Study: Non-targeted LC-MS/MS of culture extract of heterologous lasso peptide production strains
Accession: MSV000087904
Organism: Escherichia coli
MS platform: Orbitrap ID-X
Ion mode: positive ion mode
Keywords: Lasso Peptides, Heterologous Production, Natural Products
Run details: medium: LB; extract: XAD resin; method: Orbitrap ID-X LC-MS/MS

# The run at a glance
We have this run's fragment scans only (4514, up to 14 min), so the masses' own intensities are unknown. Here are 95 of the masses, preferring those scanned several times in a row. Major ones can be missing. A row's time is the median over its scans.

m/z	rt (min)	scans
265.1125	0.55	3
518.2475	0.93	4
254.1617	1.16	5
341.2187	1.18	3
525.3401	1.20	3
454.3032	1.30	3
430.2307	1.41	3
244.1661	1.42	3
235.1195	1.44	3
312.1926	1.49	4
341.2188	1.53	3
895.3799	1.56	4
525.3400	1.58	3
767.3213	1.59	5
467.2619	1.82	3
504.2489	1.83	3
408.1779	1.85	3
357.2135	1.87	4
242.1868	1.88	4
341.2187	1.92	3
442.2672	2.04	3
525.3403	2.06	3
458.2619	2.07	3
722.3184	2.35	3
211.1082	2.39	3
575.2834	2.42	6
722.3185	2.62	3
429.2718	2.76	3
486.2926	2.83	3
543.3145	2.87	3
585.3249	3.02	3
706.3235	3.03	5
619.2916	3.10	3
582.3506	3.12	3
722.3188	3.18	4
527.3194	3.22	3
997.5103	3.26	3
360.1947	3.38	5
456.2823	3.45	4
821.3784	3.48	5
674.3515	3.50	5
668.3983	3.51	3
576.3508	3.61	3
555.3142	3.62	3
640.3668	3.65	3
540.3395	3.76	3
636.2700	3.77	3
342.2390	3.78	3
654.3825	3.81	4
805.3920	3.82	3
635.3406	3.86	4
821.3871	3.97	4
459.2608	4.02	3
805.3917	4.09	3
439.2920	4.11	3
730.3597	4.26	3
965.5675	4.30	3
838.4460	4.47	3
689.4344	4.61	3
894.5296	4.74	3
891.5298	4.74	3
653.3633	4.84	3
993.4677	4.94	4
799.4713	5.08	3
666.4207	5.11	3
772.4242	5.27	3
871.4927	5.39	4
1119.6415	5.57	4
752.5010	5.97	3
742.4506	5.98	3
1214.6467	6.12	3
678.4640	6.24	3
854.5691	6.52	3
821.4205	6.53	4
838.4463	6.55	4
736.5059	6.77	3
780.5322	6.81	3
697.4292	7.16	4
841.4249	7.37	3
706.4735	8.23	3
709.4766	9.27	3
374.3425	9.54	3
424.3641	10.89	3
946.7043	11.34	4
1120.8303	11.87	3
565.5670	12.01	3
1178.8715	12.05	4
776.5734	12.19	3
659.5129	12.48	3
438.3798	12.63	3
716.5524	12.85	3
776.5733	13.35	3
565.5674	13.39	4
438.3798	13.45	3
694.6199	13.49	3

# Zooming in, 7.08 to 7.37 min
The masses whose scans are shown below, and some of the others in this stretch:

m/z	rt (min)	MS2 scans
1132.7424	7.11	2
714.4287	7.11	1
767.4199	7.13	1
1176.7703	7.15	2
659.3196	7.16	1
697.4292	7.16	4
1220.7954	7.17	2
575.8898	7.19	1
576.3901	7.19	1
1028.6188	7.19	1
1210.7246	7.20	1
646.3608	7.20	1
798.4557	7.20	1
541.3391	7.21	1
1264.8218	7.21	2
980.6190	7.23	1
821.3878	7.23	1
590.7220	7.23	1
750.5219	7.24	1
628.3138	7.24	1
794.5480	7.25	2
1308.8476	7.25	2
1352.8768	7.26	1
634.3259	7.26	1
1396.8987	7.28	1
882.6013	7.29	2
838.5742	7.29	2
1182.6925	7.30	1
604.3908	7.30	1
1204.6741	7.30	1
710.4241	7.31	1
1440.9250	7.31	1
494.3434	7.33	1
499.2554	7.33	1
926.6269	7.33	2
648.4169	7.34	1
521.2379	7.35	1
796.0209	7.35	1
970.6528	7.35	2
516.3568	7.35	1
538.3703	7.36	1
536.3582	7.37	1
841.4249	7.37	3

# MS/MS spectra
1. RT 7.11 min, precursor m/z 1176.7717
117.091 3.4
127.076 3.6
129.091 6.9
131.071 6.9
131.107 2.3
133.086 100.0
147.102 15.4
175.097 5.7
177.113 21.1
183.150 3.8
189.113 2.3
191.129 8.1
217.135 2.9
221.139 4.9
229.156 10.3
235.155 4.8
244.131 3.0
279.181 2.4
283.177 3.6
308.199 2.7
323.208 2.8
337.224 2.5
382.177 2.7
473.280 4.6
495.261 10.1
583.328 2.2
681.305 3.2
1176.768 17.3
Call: Low-mass fragments fit 147.102 C7H15O3+, 133.086 C6H13O3+, 131.071 C6H11O3+, 129.091 C7H13O2+. Possible markers: 133.086 (polyethylene glycol unit).

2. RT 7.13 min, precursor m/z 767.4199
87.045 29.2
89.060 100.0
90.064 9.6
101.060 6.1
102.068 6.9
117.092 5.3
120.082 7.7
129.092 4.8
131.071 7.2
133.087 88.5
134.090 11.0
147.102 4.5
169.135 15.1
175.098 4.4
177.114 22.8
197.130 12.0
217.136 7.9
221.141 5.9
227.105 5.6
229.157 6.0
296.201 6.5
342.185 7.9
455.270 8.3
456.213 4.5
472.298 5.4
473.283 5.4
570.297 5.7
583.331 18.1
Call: Low-mass fragments fit 117.092 C6H13O2+, 101.060 C5H9O2+, 89.060 C4H9O2+, 87.045 C4H7O2+. Possible markers: 89.060 (polyethylene glycol unit).

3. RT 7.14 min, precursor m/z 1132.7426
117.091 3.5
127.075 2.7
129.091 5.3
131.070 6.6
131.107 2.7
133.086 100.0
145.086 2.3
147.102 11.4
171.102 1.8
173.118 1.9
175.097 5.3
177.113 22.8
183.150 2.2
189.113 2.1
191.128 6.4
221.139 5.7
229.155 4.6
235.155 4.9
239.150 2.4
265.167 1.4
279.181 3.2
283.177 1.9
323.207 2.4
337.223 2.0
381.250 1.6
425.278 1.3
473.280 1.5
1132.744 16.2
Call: Low-mass fragments fit 147.102 C7H15O3+, 133.086 C6H13O3+, 131.070 C6H11O3+, 129.091 C7H13O2+. Possible markers: 133.086 (polyethylene glycol unit).

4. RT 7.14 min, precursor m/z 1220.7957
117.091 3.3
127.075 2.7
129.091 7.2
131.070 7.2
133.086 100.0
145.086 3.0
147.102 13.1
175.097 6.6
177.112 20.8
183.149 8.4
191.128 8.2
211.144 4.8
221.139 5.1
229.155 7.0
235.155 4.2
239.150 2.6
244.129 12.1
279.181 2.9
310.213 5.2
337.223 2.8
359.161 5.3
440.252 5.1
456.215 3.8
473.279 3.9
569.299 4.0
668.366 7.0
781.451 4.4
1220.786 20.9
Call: Low-mass fragments fit 147.102 C7H15O3+, 133.086 C6H13O3+, 131.070 C6H11O3+, 129.091 C7H13O2+. Possible markers: 133.086 (polyethylene glycol unit).

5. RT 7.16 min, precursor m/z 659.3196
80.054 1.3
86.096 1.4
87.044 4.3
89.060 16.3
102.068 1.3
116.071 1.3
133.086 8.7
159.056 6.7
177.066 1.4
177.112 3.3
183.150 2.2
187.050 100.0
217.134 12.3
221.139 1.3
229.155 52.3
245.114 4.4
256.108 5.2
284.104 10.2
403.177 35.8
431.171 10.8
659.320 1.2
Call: Best ion formula, uncertain: C35H43N6O7+. (p = 0.55).
Peak assignments: m/z 659.320 C35H43N6O7+ (precursor) | m/z 431.171 C24H23N4O4+ | m/z 284.104 C15H14N3O3+ | m/z 256.108 C14H14N3O2+ | m/z 229.155 C11H21N2O3+ | m/z 217.134 C13H17N2O+ | m/z 187.050 C10H7N2O2+ | m/z 159.056 C9H7N2O+ | m/z 87.044 C4H7O2+

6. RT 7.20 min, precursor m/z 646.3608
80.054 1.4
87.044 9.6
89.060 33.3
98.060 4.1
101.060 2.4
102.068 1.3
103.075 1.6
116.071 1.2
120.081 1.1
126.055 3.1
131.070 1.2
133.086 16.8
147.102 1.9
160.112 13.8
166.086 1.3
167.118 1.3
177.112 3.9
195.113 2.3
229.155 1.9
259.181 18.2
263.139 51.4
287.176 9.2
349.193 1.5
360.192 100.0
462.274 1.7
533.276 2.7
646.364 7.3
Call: Likely formula C36H47N5O6 ([M+H]+, ion C36H48N5O6+). (p = 0.92).
Peak assignments: m/z 646.364 C36H48N5O6+ (precursor) | m/z 360.192 C19H26N3O4+ | m/z 287.176 C17H23N2O2+ | m/z 263.139 C14H19N2O3+ | m/z 259.181 C16H23N2O+ | m/z 160.112 C11H14N+ | m/z 98.060 C5H8NO+ | m/z 87.044 C4H7O2+

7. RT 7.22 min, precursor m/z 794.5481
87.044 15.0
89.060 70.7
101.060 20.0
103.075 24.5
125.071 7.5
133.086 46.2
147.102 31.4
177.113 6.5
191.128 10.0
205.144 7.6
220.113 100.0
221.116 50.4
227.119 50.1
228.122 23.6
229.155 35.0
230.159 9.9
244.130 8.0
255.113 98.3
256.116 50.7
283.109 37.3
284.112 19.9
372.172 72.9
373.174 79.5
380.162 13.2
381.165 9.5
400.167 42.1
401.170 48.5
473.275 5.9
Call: Low-mass fragments fit 147.102 C7H15O3+, 133.086 C6H13O3+, 125.071 C6H9N2O+, 103.075 C5H11O2+, 101.060 C5H9O2+, 89.060 C4H9O2+, 87.044 C4H7O2+. Possible markers: 133.086 (polyethylene glycol unit), 89.060 (polyethylene glycol unit).

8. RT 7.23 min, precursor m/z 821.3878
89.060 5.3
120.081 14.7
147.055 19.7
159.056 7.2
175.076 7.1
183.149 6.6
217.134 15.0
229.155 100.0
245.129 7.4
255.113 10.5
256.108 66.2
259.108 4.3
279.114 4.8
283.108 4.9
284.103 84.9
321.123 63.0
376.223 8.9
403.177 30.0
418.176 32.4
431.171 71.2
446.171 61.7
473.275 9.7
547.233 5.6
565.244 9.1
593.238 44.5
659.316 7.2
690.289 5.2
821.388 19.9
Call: Low-mass fragments fit 120.081 C8H10N+, 89.060 C4H9O2+.

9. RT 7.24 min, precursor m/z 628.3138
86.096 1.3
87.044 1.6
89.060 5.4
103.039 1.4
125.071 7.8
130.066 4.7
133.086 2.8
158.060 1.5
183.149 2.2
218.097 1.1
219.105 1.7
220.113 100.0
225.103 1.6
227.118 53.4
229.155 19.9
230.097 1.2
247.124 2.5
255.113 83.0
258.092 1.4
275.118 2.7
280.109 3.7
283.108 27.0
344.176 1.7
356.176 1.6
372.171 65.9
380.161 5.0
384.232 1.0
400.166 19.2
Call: Likely formula C35H41N5O6 ([M+H]+, ion C35H42N5O6+). (p = 0.96). Class: Carboxylic acids and derivatives.
Peak assignments: m/z 400.166 C24H22N3O3+ | m/z 380.161 C21H22N3O4+ | m/z 372.171 C23H22N3O2+ | m/z 283.108 C16H15N2O3+ | m/z 255.113 C15H15N2O2+ | m/z 229.155 C11H21N2O3+ | m/z 227.118 C14H15N2O+ | m/z 220.113 C16H14N+ | m/z 130.066 C9H8N+ | m/z 125.071 C6H9N2O+

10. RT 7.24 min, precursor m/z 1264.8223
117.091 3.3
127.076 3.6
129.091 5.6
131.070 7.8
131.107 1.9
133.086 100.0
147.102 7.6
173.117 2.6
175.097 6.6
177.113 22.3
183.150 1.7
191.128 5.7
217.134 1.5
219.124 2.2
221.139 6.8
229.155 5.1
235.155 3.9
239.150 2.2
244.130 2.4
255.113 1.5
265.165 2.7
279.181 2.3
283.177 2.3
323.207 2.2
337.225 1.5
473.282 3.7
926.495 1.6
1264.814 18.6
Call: Low-mass fragments fit 147.102 C7H15O3+, 133.086 C6H13O3+, 131.070 C6H11O3+, 129.091 C7H13O2+. Possible markers: 133.086 (polyethylene glycol unit).

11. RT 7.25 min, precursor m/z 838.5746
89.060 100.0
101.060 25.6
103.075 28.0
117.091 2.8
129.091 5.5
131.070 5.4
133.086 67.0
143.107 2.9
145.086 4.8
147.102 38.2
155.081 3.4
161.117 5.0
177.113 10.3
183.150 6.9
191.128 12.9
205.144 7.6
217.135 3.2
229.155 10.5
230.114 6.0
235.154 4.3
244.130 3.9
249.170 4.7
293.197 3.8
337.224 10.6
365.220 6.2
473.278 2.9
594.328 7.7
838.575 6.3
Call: Low-mass fragments fit 147.102 C7H15O3+, 133.086 C6H13O3+, 131.070 C6H11O3+, 129.091 C7H13O2+, 103.075 C5H11O2+, 101.060 C5H9O2+, 89.060 C4H9O2+. Possible markers: 133.086 (polyethylene glycol unit), 89.060 (polyethylene glycol unit).

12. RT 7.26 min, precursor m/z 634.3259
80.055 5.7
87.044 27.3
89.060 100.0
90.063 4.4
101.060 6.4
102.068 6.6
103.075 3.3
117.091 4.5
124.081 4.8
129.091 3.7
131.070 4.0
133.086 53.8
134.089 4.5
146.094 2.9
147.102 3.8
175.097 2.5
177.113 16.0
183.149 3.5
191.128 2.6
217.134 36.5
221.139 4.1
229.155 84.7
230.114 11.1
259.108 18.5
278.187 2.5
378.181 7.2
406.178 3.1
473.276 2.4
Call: Low-mass fragments fit 133.086 C6H13O3+, 101.060 C5H9O2+, 89.060 C4H9O2+, 87.044 C4H7O2+. Possible markers: 133.086 (polyethylene glycol unit), 89.060 (polyethylene glycol unit).

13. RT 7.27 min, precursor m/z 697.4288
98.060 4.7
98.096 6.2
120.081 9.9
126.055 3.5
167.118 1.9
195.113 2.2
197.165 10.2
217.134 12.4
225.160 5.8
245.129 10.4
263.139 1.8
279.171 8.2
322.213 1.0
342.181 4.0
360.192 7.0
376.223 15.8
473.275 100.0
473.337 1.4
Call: Likely formula C37H56N6O7 ([M+H]+, ion C37H57N6O7+). (p = 0.94). Class: Polypeptides.
Peak assignments: m/z 473.275 C25H37N4O5+ | m/z 376.223 C20H30N3O4+ | m/z 360.192 C19H26N3O4+ | m/z 342.181 C19H24N3O3+ | m/z 279.171 C15H23N2O3+ | m/z 245.129 C14H17N2O2+ | m/z 225.160 C12H21N2O2+ | m/z 217.134 C13H17N2O+ | m/z 197.165 C11H21N2O+ | m/z 120.081 C8H10N+ | m/z 98.096 C6H12N+ | m/z 98.060 C5H8NO+

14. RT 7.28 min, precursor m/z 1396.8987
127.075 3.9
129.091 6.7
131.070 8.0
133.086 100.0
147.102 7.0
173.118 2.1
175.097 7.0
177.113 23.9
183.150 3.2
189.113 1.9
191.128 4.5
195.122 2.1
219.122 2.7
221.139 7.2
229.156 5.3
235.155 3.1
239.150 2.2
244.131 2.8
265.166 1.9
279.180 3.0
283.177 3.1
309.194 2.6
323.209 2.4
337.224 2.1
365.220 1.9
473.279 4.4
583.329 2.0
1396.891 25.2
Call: Low-mass fragments fit 147.102 C7H15O3+, 133.086 C6H13O3+, 131.070 C6H11O3+, 129.091 C7H13O2+. Possible markers: 133.086 (polyethylene glycol unit).

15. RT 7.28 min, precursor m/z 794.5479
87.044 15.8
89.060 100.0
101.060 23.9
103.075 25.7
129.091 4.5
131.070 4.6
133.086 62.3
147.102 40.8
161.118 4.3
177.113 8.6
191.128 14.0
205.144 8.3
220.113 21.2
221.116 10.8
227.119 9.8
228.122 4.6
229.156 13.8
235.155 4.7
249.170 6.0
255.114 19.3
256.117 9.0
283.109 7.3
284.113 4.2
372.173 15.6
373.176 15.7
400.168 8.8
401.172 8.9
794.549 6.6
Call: Low-mass fragments fit 147.102 C7H15O3+, 133.086 C6H13O3+, 103.075 C5H11O2+, 101.060 C5H9O2+, 89.060 C4H9O2+, 87.044 C4H7O2+. Possible markers: 133.086 (polyethylene glycol unit), 89.060 (polyethylene glycol unit).

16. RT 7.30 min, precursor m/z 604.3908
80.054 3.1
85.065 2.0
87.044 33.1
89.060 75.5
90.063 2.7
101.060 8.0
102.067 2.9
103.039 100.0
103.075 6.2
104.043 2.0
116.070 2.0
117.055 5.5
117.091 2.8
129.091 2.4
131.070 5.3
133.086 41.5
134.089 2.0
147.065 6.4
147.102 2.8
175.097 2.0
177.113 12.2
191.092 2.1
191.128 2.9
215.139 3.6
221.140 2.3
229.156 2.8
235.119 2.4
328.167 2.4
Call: Likely formula C27H54O13 ([M+NH4]+, ion C27H58NO13+). (p = 0.96). Class: Carboxylic acids and derivatives.
Structure candidates for C27H54O13 [M+NH4]+, most likely first: 0.10 COCCOCCOCCOCCOCCOCCOCCOCCOCCOCCOCC(=O)OC(C)(C)C | 0.90 not listed
Peak assignments: m/z 177.113 C8H17O4+ | m/z 147.065 C6H11O4+ | m/z 133.086 C6H13O3+ | m/z 131.070 C6H11O3+ | m/z 117.055 C5H9O3+ | m/z 103.075 C5H11O2+ | m/z 103.039 C4H7O3+ | m/z 101.060 C5H9O2+ | m/z 89.060 C4H9O2+ | m/z 87.044 C4H7O2+

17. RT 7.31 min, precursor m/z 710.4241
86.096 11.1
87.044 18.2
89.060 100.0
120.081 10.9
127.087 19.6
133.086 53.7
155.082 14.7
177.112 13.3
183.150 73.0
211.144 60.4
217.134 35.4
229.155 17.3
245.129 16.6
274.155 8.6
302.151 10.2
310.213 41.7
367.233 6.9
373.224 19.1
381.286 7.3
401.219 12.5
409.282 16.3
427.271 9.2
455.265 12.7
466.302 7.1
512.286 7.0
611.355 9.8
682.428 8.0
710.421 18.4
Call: Best ion formula, uncertain: C37H56N7O7+. (p = 0.56).
Peak assignments: m/z 710.421 C37H56N7O7+ (precursor) | m/z 682.428 C36H56N7O6+ (loss of CO) | m/z 611.355 C32H47N6O6+ (loss of C5H9NO) | m/z 512.286 C27H38N5O5+ | m/z 466.302 C23H40N5O5+ | m/z 455.265 C25H35N4O4+ | m/z 409.282 C21H37N4O4+ | m/z 401.219 C21H29N4O4+ | m/z 373.224 C20H29N4O3+ | m/z 367.233 C18H31N4O4+ | m/z 310.213 C16H28N3O3+ | m/z 302.151 C16H20N3O3+ | m/z 274.155 C15H20N3O2+ | m/z 245.129 C14H17N2O2+ | m/z 229.155 C11H21N2O3+ | m/z 217.134 C13H17N2O+ | m/z 211.144 C11H19N2O2+ | m/z 183.150 C10H19N2O+ | m/z 155.082 C7H11N2O2+ | m/z 127.087 C6H11N2O+ | m/z 120.081 C8H10N+ | m/z 87.044 C4H7O2+ | m/z 86.096 C5H12N+

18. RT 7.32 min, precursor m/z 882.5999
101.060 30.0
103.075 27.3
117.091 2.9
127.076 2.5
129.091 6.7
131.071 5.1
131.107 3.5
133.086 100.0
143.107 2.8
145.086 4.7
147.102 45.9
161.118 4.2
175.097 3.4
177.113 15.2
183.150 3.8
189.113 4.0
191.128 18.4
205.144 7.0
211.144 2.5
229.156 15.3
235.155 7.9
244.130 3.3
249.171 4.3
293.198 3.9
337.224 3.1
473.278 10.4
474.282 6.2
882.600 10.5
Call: Best ion formula, uncertain: C41H88NO18+. (p = 0.52).
Peak assignments: m/z 882.600 C41H88NO18+ (precursor) | m/z 473.278 C27H39NO6+• | m/z 249.171 C12H25O5+ | m/z 235.155 C11H23O5+ | m/z 205.144 C10H21O4+ | m/z 191.128 C9H19O4+ | m/z 177.113 C8H17O4+ | m/z 161.118 C8H17O3+ | m/z 147.102 C7H15O3+ | m/z 145.086 C7H13O3+ | m/z 133.086 C6H13O3+ | m/z 131.071 C6H11O3+ | m/z 129.091 C7H13O2+ | m/z 103.075 C5H11O2+ | m/z 101.060 C5H9O2+

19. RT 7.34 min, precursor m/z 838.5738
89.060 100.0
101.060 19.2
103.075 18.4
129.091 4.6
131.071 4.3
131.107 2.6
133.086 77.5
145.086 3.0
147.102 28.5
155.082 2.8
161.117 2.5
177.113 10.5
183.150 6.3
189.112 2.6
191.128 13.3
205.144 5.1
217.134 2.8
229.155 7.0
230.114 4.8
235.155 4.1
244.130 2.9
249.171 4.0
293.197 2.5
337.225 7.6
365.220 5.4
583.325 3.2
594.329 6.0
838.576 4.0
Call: Low-mass fragments fit 147.102 C7H15O3+, 133.086 C6H13O3+, 103.075 C5H11O2+, 101.060 C5H9O2+, 89.060 C4H9O2+. Possible markers: 133.086 (polyethylene glycol unit), 89.060 (polyethylene glycol unit).

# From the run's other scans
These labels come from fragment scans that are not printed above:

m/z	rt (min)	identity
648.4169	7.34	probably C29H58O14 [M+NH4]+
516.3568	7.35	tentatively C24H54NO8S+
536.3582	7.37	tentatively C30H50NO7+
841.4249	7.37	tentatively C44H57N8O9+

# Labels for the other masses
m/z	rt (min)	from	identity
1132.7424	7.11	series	probably an ethoxylated polymer, one of a series with steps of C2H4O
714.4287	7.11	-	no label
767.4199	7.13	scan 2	no label
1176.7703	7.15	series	probably an ethoxylated polymer, one of a series with steps of C2H4O
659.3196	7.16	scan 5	tentatively C35H43N6O7+
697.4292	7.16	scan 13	probably C37H56N6O7 [M+H]+
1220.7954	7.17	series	probably an ethoxylated polymer, one of a series with steps of C2H4O
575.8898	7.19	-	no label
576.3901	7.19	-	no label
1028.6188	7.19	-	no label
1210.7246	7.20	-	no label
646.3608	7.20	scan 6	probably C36H47N5O6 [M+H]+
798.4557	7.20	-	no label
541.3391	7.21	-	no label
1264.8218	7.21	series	probably an ethoxylated polymer, one of a series with steps of C2H4O
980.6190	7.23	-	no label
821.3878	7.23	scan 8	no label
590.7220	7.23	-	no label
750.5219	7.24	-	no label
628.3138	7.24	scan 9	probably C35H41N5O6 [M+H]+
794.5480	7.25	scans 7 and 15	no label
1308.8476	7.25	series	probably an ethoxylated polymer, one of a series with steps of C2H4O
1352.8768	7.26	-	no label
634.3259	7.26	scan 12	no label
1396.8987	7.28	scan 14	no label
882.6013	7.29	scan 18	tentatively C41H88NO18+
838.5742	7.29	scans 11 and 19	no label
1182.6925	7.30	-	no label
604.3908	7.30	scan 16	probably C27H54O13 [M+NH4]+
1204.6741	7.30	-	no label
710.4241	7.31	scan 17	tentatively C37H56N7O7+
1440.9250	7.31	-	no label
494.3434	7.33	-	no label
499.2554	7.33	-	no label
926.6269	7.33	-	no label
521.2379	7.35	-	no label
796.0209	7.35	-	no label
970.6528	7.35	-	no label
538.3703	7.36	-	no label